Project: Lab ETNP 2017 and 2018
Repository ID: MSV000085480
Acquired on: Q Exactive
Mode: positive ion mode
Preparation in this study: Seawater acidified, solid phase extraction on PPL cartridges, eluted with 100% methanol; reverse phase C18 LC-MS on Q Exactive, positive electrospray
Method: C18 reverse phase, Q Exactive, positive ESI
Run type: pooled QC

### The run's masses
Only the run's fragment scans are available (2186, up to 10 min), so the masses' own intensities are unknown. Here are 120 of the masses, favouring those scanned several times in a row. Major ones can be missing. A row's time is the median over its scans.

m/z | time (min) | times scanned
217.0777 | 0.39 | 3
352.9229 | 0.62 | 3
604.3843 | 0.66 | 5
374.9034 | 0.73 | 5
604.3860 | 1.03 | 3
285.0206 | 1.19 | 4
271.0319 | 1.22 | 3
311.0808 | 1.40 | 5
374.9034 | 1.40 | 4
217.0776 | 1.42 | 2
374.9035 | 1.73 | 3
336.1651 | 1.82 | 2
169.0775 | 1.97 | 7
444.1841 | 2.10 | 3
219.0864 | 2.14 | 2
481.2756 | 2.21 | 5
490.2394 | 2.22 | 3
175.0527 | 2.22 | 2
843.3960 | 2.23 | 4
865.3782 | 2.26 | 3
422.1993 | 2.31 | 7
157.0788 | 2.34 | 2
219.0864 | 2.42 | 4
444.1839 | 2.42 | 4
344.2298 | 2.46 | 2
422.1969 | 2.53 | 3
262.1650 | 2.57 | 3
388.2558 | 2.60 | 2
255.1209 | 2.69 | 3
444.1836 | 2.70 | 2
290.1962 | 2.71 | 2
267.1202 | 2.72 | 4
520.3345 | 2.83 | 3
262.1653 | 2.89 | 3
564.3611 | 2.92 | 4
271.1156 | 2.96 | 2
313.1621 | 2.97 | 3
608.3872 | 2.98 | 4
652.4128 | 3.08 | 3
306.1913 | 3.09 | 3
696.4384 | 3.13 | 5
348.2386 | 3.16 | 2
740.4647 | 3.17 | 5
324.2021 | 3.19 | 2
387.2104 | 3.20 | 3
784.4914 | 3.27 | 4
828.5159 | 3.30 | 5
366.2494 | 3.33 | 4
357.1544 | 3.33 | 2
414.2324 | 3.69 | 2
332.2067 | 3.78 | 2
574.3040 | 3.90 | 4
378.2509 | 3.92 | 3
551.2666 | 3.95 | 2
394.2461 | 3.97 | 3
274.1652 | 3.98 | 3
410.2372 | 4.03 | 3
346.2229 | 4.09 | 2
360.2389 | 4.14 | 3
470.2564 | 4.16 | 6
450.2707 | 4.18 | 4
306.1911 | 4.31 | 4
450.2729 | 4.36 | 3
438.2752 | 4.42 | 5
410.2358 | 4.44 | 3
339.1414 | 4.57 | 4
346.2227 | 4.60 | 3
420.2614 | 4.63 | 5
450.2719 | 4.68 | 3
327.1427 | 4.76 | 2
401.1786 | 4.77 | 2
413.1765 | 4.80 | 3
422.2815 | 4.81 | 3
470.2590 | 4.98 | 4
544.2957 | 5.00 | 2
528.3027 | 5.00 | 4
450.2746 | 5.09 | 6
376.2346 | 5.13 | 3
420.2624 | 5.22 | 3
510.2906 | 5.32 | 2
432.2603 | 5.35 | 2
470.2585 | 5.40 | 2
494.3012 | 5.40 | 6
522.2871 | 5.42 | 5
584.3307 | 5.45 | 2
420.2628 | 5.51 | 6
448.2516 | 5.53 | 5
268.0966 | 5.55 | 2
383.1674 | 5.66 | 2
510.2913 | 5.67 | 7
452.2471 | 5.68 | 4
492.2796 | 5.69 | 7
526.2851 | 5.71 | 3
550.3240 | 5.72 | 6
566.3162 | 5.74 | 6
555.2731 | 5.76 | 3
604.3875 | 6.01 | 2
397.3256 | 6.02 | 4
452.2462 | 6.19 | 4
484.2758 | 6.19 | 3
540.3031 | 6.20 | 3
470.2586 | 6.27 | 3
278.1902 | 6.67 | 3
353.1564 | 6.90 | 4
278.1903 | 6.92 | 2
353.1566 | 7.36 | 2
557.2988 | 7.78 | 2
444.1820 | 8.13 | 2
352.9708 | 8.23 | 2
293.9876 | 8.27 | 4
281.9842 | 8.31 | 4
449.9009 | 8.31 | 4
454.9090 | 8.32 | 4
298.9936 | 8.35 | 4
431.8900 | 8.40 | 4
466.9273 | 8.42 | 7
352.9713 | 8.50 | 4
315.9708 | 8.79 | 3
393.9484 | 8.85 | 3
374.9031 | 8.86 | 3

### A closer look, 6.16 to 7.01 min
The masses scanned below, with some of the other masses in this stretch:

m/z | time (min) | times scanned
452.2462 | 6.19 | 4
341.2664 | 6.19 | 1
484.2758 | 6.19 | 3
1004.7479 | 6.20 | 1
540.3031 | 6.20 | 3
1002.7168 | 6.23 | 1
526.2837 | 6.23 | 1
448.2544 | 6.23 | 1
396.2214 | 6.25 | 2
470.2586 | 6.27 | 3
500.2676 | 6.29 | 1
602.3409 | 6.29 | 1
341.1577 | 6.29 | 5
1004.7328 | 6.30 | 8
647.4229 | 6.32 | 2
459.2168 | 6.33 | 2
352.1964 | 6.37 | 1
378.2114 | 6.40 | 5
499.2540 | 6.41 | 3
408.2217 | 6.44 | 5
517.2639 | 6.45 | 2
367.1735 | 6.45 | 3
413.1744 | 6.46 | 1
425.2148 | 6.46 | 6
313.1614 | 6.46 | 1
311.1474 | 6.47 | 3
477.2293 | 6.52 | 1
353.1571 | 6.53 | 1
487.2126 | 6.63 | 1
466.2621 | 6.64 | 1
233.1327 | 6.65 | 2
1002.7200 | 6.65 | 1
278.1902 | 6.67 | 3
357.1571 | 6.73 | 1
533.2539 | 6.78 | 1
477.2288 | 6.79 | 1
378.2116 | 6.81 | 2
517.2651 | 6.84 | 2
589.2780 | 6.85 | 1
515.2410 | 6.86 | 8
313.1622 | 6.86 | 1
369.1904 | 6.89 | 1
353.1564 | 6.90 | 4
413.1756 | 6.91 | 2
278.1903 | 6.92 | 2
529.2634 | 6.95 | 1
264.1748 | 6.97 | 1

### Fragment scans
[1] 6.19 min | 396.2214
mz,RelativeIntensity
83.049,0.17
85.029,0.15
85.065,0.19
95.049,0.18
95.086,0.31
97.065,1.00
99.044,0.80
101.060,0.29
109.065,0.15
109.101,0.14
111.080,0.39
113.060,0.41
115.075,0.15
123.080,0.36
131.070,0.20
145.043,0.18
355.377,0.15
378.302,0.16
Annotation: Best ion formula, uncertain: C17H34NO9+. This ion alone may not settle the call. Confidence 0.54.
Peak formulas, by exact mass: 83.049 = C5H7O+ | 85.029 = C4H5O2+ | 85.065 = C5H9O+ | 95.049 = C6H7O+ | 95.086 = C7H11+ | 97.065 = C6H9O+ | 99.044 = C5H7O2+ | 101.060 = C5H9O2+ | 109.065 = C7H9O+ | 109.101 = C8H13+ | 111.080 = C7H11O+ | 113.060 = C6H9O2+ | 115.075 = C6H11O2+ | 131.070 = C6H11O3+

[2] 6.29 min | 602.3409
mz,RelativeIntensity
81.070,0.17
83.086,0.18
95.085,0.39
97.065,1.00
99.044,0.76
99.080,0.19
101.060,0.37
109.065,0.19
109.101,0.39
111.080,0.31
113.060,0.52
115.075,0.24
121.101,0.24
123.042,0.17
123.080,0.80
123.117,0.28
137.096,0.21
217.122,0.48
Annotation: By mass alone: 123.117 C9H15+, 115.075 C6H11O2+, 113.060 C6H9O2+, 111.080 C7H11O+, 109.101 C8H13+, 109.065 C7H9O+, 101.060 C5H9O2+, 99.080 C6H11O+, 99.044 C5H7O2+, 97.065 C6H9O+, 95.085 C7H11+, 83.086 C6H11+, 81.070 C6H9+. Candidate ion formulas, none certain: C30H49N3NaO8+, score 0.09. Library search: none.

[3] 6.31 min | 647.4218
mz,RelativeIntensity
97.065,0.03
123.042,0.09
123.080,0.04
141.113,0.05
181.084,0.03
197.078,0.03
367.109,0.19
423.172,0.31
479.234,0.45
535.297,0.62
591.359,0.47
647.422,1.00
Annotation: Precursor loses C4H8 to 591.359. By mass alone: 141.113 C6H13N4+, 97.065 C6H9O+. No formula scored well. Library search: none.

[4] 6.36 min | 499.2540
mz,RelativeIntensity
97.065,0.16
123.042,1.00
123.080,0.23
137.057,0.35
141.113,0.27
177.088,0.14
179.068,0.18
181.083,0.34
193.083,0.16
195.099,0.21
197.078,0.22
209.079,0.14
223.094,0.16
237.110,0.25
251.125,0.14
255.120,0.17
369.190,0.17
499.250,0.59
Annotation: Ion C23H40NaO10+, likely [M+Na]+ of C23H40O10; structure open. Confidence 0.75.
Peak formulas, by exact mass: 97.065 = C6H9O+ | 137.057 = C6H10NaO2+ | 177.088 = C9H14NaO2+ | 179.068 = C8H12NaO3+ | 181.083 = C8H14NaO3+ | 193.083 = C9H14NaO3+ | 195.099 = C9H16NaO3+ | 197.078 = C8H14NaO4+ | 209.079 = C9H14NaO4+ | 223.094 = C10H16NaO4+ | 237.110 = C11H18NaO4+ | 251.125 = C12H20NaO4+ | 255.120 = C11H20NaO5+ | 499.250 = C23H40NaO10+ (precursor)

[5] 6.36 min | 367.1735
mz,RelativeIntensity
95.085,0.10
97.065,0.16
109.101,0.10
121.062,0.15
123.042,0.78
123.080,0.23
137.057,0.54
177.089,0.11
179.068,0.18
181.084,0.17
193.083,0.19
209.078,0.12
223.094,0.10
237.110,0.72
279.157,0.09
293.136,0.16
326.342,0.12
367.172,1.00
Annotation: Best ion formula, uncertain: C17H28NaO7+. Confidence 0.76.
Peak formulas, by exact mass: 95.085 = C7H11+ | 97.065 = C6H9O+ | 109.101 = C8H13+ | 121.062 = C6H10NaO+ | 137.057 = C6H10NaO2+ | 177.089 = C9H14NaO2+ | 179.068 = C8H12NaO3+ | 181.084 = C8H14NaO3+ | 193.083 = C9H14NaO3+ | 209.078 = C9H14NaO4+ | 223.094 = C10H16NaO4+ | 237.110 = C11H18NaO4+ | 279.157 = C14H24NaO4+ (C3H4O3 lost) | 293.136 = C14H22NaO5+ (C3H6O2 lost) | 367.172 = C17H28NaO7+ (precursor)

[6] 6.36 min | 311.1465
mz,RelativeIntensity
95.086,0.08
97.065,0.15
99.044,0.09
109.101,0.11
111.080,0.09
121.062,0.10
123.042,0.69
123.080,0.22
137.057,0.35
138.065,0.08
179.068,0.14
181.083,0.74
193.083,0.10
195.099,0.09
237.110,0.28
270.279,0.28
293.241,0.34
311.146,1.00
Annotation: Best ion formula, uncertain: C14H24NaO6+. Confidence 0.64.
Peak formulas, by exact mass: 95.086 = C7H11+ | 97.065 = C6H9O+ | 99.044 = C5H7O2+ | 109.101 = C8H13+ | 111.080 = C7H11O+ | 121.062 = C6H10NaO+ | 137.057 = C6H10NaO2+ | 179.068 = C8H12NaO3+ | 181.083 = C8H14NaO3+ | 193.083 = C9H14NaO3+ | 195.099 = C9H16NaO3+ | 237.110 = C11H18NaO4+ (C3H6O2 lost) | 311.146 = C14H24NaO6+ (precursor)

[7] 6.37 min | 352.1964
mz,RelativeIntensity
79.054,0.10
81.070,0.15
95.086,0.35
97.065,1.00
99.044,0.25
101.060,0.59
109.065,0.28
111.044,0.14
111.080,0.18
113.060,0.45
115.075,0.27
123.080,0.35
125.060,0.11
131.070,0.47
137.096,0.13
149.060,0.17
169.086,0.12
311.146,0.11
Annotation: Ion C15H30NO8+, likely [M+NH4]+ of C15H26O8; structure open. Confidence 0.88.
Peak formulas, by exact mass: 79.054 = C6H7+ | 81.070 = C6H9+ | 95.086 = C7H11+ | 97.065 = C6H9O+ | 99.044 = C5H7O2+ | 101.060 = C5H9O2+ | 109.065 = C7H9O+ | 111.044 = C6H7O2+ | 111.080 = C7H11O+ | 113.060 = C6H9O2+ | 115.075 = C6H11O2+ | 125.060 = C7H9O2+ | 131.070 = C6H11O3+ | 149.060 = C9H9O2+ | 169.086 = C9H13O3+

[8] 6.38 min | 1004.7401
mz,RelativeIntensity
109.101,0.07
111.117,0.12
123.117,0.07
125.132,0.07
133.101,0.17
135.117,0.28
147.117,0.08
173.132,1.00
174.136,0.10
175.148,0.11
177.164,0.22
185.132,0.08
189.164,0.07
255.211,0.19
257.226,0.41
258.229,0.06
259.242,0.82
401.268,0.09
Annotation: Best ion formula, uncertain: C65H98NO7+. Confidence 0.54.
Peak formulas, by exact mass: 109.101 = C8H13+ | 111.117 = C8H15+ | 123.117 = C9H15+ | 125.132 = C9H17+ | 133.101 = C10H13+ | 135.117 = C10H15+ | 147.117 = C11H15+ | 173.132 = C13H17+ | 175.148 = C13H19+ | 177.164 = C13H21+ | 185.132 = C14H17+ | 189.164 = C14H21+ | 255.211 = C19H27+ | 257.226 = C19H29+ | 259.242 = C19H31+ | 401.268 = C25H37O4+

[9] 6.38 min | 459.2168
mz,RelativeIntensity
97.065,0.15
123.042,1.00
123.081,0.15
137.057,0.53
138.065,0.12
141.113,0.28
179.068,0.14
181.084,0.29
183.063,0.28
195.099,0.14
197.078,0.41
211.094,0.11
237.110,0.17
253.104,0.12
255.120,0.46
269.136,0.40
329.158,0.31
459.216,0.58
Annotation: Reads as magnesium adduct ion (MgC16H38N3O8Cl+). Confidence 0.57.

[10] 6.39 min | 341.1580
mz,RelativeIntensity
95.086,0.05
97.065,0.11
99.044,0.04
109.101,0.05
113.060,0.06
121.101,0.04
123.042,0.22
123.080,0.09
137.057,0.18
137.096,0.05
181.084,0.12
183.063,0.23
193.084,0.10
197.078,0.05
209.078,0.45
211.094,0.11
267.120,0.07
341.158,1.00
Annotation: Ion C15H26NaO7+, likely [M+Na]+ of C15H26O7; structure open. Confidence 0.73.
Peak formulas, by exact mass: 95.086 = C7H11+ | 97.065 = C6H9O+ | 99.044 = C5H7O2+ | 109.101 = C8H13+ | 113.060 = C6H9O2+ | 137.057 = C6H10NaO2+ | 181.084 = C8H14NaO3+ | 183.063 = C7H12NaO4+ | 193.084 = C9H14NaO3+ | 197.078 = C8H14NaO4+ | 209.078 = C9H14NaO4+ | 211.094 = C9H16NaO4+ | 267.120 = C12H20NaO5+ (C3H6O2 lost) | 341.158 = C15H26NaO7+ (precursor)

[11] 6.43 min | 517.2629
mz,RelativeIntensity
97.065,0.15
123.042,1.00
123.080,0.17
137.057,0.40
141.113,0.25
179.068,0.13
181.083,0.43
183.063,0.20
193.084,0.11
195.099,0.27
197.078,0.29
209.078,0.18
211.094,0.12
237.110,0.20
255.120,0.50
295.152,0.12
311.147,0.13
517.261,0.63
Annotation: Best ion formula, uncertain: C23H42NaO11+. This ion alone may not settle the call. Confidence 0.70.
Peak formulas, by exact mass: 97.065 = C6H9O+ | 137.057 = C6H10NaO2+ | 179.068 = C8H12NaO3+ | 181.083 = C8H14NaO3+ | 183.063 = C7H12NaO4+ | 193.084 = C9H14NaO3+ | 195.099 = C9H16NaO3+ | 197.078 = C8H14NaO4+ | 209.078 = C9H14NaO4+ | 211.094 = C9H16NaO4+ | 237.110 = C11H18NaO4+ | 255.120 = C11H20NaO5+ | 295.152 = C14H24NaO5+ | 311.147 = C14H24NaO6+ | 517.261 = C23H42NaO11+ (precursor)

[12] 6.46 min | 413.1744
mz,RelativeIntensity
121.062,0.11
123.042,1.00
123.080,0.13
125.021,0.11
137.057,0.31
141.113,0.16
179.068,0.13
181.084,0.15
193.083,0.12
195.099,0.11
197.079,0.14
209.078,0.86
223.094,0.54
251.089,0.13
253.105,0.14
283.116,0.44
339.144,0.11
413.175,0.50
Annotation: By mass alone: 141.113 C6H13N4+. No formula scored well. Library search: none.

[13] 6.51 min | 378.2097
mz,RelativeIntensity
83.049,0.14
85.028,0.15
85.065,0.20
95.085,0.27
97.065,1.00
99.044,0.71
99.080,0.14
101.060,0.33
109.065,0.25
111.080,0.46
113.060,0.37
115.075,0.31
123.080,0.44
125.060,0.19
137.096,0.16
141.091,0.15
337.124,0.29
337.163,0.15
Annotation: Candidate ion formulas, none certain: C21H32NO3S+, score 0.72. The first would be C21H31NO3S as [M+H]+. Assuming C21H32NO3S+: assigned product ions: 141.091 C8H13O2+, 125.060 C7H9O2+, 115.075 C6H11O2+, 113.060 C6H9O2+, 111.080 C7H11O+, 109.065 C7H9O+, 101.060 C5H9O2+, 99.080 C6H11O+, 99.044 C5H7O2+, 97.065 C6H9O+, 95.085 C7H11+, 85.065 C5H9O+, 85.028 C4H5O2+, 83.049 C5H7O+. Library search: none.

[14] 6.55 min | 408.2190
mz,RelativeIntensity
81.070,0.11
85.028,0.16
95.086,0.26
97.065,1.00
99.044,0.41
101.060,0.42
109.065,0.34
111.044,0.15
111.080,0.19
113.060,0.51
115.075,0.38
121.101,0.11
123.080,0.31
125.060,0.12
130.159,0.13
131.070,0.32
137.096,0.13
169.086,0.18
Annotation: By mass alone: 131.070 C6H11O3+, 130.159 C8H20N+, 125.060 C7H9O2+, 115.075 C6H11O2+, 113.060 C6H9O2+, 111.080 C7H11O+, 111.044 C6H7O2+, 109.065 C7H9O+, 101.060 C5H9O2+, 99.044 C5H7O2+, 97.065 C6H9O+, 95.086 C7H11+, 85.028 C4H5O2+, 81.070 C6H9+. Candidate ion formulas, none certain: C22H34NO4S+, score 0.34. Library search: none.

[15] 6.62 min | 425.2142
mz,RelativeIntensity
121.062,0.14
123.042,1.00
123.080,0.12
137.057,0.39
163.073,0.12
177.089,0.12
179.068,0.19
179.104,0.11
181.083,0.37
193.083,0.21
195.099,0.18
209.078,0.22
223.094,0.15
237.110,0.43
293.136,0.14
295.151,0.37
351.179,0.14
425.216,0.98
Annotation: Ion C20H34NaO8+, likely [M+Na]+ of C20H34O8; structure open. Confidence 0.92.
Peak formulas, by exact mass: 121.062 = C6H10NaO+ | 137.057 = C6H10NaO2+ | 163.073 = C8H12NaO2+ | 177.089 = C9H14NaO2+ | 179.068 = C8H12NaO3+ | 179.104 = C9H16NaO2+ | 181.083 = C8H14NaO3+ | 193.083 = C9H14NaO3+ | 195.099 = C9H16NaO3+ | 209.078 = C9H14NaO4+ | 223.094 = C10H16NaO4+ | 237.110 = C11H18NaO4+ | 293.136 = C14H22NaO5+ | 295.151 = C14H24NaO5+ | 425.216 = C20H34NaO8+ (precursor)

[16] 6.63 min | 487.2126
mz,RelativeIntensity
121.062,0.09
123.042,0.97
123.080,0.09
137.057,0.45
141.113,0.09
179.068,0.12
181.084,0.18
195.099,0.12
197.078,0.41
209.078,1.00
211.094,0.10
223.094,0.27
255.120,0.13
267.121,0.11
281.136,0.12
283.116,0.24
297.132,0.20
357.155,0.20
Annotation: By mass alone: 141.113 C6H13N4+. Candidate ion formulas, none certain: C23H31N6O4S+, score 0.12. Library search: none.

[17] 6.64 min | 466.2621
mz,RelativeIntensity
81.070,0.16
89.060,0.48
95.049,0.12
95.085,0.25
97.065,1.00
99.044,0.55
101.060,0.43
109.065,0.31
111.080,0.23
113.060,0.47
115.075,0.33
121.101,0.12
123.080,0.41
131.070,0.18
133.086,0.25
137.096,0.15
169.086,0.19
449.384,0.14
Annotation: Candidate ion formulas, none certain: C25H40NO5S+, score 0.81. Assuming C25H40NO5S+: fragment formulas: 169.086 C9H13O3+, 131.070 C6H11O3+, 115.075 C6H11O2+, 113.060 C6H9O2+, 111.080 C7H11O+, 109.065 C7H9O+, 101.060 C5H9O2+, 99.044 C5H7O2+, 97.065 C6H9O+, 95.085 C7H11+, 95.049 C6H7O+, 81.070 C6H9+. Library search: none.

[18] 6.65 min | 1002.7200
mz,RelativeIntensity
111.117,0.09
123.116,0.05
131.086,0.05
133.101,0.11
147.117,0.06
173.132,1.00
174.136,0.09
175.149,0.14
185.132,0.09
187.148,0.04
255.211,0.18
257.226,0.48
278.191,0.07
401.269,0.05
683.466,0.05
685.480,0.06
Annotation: Best ion formula, uncertain: C65H96NO7+. Confidence 0.56.
Peak formulas, by exact mass: 111.117 = C8H15+ | 123.116 = C9H15+ | 131.086 = C10H11+ | 133.101 = C10H13+ | 147.117 = C11H15+ | 173.132 = C13H17+ | 175.149 = C13H19+ | 185.132 = C14H17+ | 187.148 = C14H19+ | 255.211 = C19H27+ | 257.226 = C19H29+ | 278.191 = C20H24N+ | 401.269 = C25H37O4+ | 683.466 = C45H63O5+ | 685.480 = C45H65O5+

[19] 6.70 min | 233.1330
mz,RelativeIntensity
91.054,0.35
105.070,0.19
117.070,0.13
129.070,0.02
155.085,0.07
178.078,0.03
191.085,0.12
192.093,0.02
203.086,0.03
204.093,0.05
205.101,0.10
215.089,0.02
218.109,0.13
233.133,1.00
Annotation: The ion is C18H17+. Confidence 1.00.
Peak formulas, by exact mass: 91.054 = C7H7+ | 105.070 = C8H9+ | 117.070 = C9H9+ | 129.070 = C10H9+ | 155.085 = C12H11+ (C6H6 lost) | 191.085 = C15H11+ (C3H6 lost) | 203.086 = C16H11+ (C2H6 lost) | 204.093 = C16H12+• | 205.101 = C16H13+ (C2H4 lost) | 218.109 = C17H14+• | 233.133 = C18H17+ (precursor)

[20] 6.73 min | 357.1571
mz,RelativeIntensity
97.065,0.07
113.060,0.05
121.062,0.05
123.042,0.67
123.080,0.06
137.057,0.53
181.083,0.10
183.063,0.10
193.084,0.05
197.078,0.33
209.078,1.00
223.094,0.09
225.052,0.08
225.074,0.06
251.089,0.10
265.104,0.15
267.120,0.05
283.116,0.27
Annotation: By mass alone: 113.060 C6H9O2+, 97.065 C6H9O+. No formula scored well. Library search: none.

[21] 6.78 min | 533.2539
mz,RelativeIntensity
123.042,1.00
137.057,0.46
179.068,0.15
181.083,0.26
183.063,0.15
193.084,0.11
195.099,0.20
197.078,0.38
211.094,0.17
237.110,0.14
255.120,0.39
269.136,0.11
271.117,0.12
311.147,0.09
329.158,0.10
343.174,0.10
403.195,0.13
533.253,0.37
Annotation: Candidate ion formulas, none certain: C27H42NaO7S+, score 0.24. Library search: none.

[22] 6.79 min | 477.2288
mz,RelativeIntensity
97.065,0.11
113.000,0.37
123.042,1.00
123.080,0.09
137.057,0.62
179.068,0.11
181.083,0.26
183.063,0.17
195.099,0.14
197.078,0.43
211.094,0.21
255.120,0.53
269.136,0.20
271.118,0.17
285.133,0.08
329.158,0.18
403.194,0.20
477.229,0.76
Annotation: Best ion formula, uncertain: C20H38NaO11+. Confidence 0.56.
Peak formulas, by exact mass: 97.065 = C6H9O+ | 137.057 = C6H10NaO2+ | 179.068 = C8H12NaO3+ | 181.083 = C8H14NaO3+ | 183.063 = C7H12NaO4+ | 195.099 = C9H16NaO3+ | 197.078 = C8H14NaO4+ | 211.094 = C9H16NaO4+ | 255.120 = C11H20NaO5+ | 269.136 = C12H22NaO5+ | 329.158 = C14H26NaO7+ | 403.194 = C17H32NaO9+ (C3H6O2 lost) | 477.229 = C20H38NaO11+ (precursor)

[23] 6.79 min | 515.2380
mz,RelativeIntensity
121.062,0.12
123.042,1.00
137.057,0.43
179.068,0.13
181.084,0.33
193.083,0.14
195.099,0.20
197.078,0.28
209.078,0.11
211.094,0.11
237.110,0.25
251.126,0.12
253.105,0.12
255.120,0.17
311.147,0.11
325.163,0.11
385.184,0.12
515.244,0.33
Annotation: Candidate ion formulas, none certain: C23H41NaO9P+, score 0.09. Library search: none.

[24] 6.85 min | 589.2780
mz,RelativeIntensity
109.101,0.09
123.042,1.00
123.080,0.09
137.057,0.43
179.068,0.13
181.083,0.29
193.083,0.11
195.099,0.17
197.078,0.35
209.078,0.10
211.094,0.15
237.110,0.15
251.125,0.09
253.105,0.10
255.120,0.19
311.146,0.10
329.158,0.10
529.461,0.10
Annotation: By mass alone: 109.101 C8H13+. Candidate ion formulas, none certain: C33H42NaO8+, score 0.19. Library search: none.

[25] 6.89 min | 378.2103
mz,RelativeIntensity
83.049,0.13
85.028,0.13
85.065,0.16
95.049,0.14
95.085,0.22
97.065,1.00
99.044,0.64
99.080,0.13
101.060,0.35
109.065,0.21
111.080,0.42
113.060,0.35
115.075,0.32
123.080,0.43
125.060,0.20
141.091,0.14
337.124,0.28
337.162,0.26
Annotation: The ion is C17H32NO8+. Confidence 0.95.
Candidates for C17H28O8 [M+NH4]+, with the chance of each: C(OCC(COCC1CO1)(COCC1CO1)COCC1CO1)C1CO1 (0.25) | something else (0.75)
Peak formulas, by exact mass: 83.049 = C5H7O+ | 85.028 = C4H5O2+ | 85.065 = C5H9O+ | 95.049 = C6H7O+ | 95.085 = C7H11+ | 97.065 = C6H9O+ | 99.044 = C5H7O2+ | 99.080 = C6H11O+ | 101.060 = C5H9O2+ | 109.065 = C7H9O+ | 111.080 = C7H11O+ | 113.060 = C6H9O2+ | 115.075 = C6H11O2+ | 125.060 = C7H9O2+ | 141.091 = C8H13O2+

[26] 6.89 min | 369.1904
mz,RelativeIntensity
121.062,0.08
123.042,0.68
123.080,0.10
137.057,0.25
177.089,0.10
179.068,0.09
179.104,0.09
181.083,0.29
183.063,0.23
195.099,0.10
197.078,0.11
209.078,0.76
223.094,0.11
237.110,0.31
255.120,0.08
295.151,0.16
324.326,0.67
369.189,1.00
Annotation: Ion C17H30NaO7+, likely [M+Na]+ of C17H30O7; structure open. Confidence 0.85.
Peak formulas, by exact mass: 121.062 = C6H10NaO+ | 137.057 = C6H10NaO2+ | 177.089 = C9H14NaO2+ | 179.068 = C8H12NaO3+ | 179.104 = C9H16NaO2+ | 181.083 = C8H14NaO3+ | 183.063 = C7H12NaO4+ | 195.099 = C9H16NaO3+ | 197.078 = C8H14NaO4+ | 209.078 = C9H14NaO4+ | 223.094 = C10H16NaO4+ | 237.110 = C11H18NaO4+ | 255.120 = C11H20NaO5+ | 295.151 = C14H24NaO5+ (C3H6O2 lost) | 369.189 = C17H30NaO7+ (precursor)

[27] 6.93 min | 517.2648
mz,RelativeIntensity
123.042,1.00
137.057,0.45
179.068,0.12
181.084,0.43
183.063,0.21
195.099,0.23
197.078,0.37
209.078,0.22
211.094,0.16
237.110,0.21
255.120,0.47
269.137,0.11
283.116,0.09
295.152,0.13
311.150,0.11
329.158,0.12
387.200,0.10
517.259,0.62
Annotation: No formula scored well. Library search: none.

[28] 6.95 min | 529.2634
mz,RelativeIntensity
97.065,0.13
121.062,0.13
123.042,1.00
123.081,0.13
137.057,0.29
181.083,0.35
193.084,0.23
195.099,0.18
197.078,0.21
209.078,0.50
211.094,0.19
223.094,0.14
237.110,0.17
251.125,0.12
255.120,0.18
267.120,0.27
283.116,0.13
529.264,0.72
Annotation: By mass alone: 97.065 C6H9O+. Candidate ion formulas, none certain: C24H42NaO11+, score 0.13. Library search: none.

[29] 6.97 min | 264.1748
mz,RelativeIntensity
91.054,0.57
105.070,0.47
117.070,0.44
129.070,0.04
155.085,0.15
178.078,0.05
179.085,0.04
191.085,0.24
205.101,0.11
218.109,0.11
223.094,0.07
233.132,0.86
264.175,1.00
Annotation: [M+H]+ of Nortriptyline (C19H21N); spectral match. CNCCC=C1c2ccccc2CCc2ccccc21. Compound class: Benzenoids / Dibenzocycloheptenes.
Peak formulas, by exact mass: 91.054 = C7H7+ benzyl/tropylium | 105.070 = C8H9+ | 117.070 = C9H9+ | 129.070 = C10H9+ | 155.085 = C12H11+ | 179.085 = C14H11+ (C5H11N lost) | 191.085 = C15H11+ (C4H11N lost) | 205.101 = C16H13+ (C3H9N lost) | 218.109 = C17H14+• | 233.132 = C18H17+ (CH5N lost) | 264.175 = C19H22N+ (precursor)

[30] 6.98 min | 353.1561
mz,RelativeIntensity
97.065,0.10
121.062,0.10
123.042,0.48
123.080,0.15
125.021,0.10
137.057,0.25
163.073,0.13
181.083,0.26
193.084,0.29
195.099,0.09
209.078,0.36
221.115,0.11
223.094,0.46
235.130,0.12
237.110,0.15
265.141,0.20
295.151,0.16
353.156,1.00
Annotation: Best ion formula, uncertain: C16H26NaO7+. Confidence 0.59.
Peak formulas, by exact mass: 97.065 = C6H9O+ | 121.062 = C6H10NaO+ | 125.021 = C4H6NaO3+ | 137.057 = C6H10NaO2+ | 163.073 = C8H12NaO2+ | 181.083 = C8H14NaO3+ | 193.084 = C9H14NaO3+ | 195.099 = C9H16NaO3+ | 209.078 = C9H14NaO4+ | 221.115 = C11H18NaO3+ | 223.094 = C10H16NaO4+ | 235.130 = C12H20NaO3+ | 237.110 = C11H18NaO4+ | 265.141 = C13H22NaO4+ (C3H4O3 lost) | 295.151 = C14H24NaO5+ (C2H2O2 lost) | 353.156 = C16H26NaO7+ (precursor)

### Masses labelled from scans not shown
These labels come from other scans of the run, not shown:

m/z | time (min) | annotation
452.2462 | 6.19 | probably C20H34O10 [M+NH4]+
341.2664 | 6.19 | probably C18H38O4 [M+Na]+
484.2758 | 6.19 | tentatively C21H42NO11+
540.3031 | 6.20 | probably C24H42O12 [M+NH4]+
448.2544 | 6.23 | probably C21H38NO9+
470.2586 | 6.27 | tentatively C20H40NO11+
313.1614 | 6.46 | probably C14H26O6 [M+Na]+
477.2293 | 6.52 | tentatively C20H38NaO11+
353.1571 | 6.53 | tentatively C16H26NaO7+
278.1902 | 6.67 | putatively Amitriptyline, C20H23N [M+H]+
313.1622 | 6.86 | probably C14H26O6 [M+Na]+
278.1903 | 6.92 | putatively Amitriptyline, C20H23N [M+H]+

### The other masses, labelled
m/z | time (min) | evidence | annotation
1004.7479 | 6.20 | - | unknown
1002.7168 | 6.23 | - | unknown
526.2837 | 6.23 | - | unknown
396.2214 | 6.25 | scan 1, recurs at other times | tentatively C17H34NO9+ (perhaps background, or a peak's tail)
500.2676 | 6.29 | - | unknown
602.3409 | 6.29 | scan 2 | unknown
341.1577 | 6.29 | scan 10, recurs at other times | probably C15H26O7 [M+Na]+ (perhaps background, or a peak's tail)
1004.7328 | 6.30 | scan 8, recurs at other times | tentatively C65H98NO7+ (perhaps background, or a peak's tail)
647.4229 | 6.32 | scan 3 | unknown
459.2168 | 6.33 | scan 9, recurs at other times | probably a magnesium adduct ion (perhaps background, or a peak's tail)
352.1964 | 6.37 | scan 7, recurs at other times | probably C15H26O8 [M+NH4]+ (perhaps background, or a peak's tail)
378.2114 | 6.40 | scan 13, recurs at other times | unknown (perhaps background, or a peak's tail)
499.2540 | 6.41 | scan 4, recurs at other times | probably C23H40O10 [M+Na]+ (perhaps background, or a peak's tail)
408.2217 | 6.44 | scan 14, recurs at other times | unknown (perhaps background, or a peak's tail)
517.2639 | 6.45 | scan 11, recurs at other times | tentatively C23H42NaO11+ (perhaps background, or a peak's tail)
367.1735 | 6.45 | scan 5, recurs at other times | tentatively C17H28NaO7+ (perhaps background, or a peak's tail)
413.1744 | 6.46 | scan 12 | unknown
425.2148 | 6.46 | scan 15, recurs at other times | probably C20H34O8 [M+Na]+ (perhaps background, or a peak's tail)
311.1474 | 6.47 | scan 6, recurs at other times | tentatively C14H24NaO6+ (perhaps background, or a peak's tail)
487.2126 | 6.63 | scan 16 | unknown
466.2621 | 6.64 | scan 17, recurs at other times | unknown (perhaps background, or a peak's tail)
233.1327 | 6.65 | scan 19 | C18H17+
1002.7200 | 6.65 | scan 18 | tentatively C65H96NO7+
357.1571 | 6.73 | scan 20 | unknown
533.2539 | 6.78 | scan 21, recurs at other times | unknown (perhaps background, or a peak's tail)
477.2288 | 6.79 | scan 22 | tentatively C20H38NaO11+
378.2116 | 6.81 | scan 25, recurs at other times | C17H32NO8+ (perhaps background, or a peak's tail)
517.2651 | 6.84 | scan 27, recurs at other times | unknown (perhaps background, or a peak's tail)
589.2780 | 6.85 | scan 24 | unknown
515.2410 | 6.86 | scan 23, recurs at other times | unknown (perhaps background, or a peak's tail)
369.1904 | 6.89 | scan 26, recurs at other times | probably C17H30O7 [M+Na]+ (perhaps background, or a peak's tail)
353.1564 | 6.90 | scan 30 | tentatively C16H26NaO7+
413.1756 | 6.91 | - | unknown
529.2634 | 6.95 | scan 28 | unknown
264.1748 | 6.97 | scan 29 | putatively Nortriptyline, C19H21N [M+H]+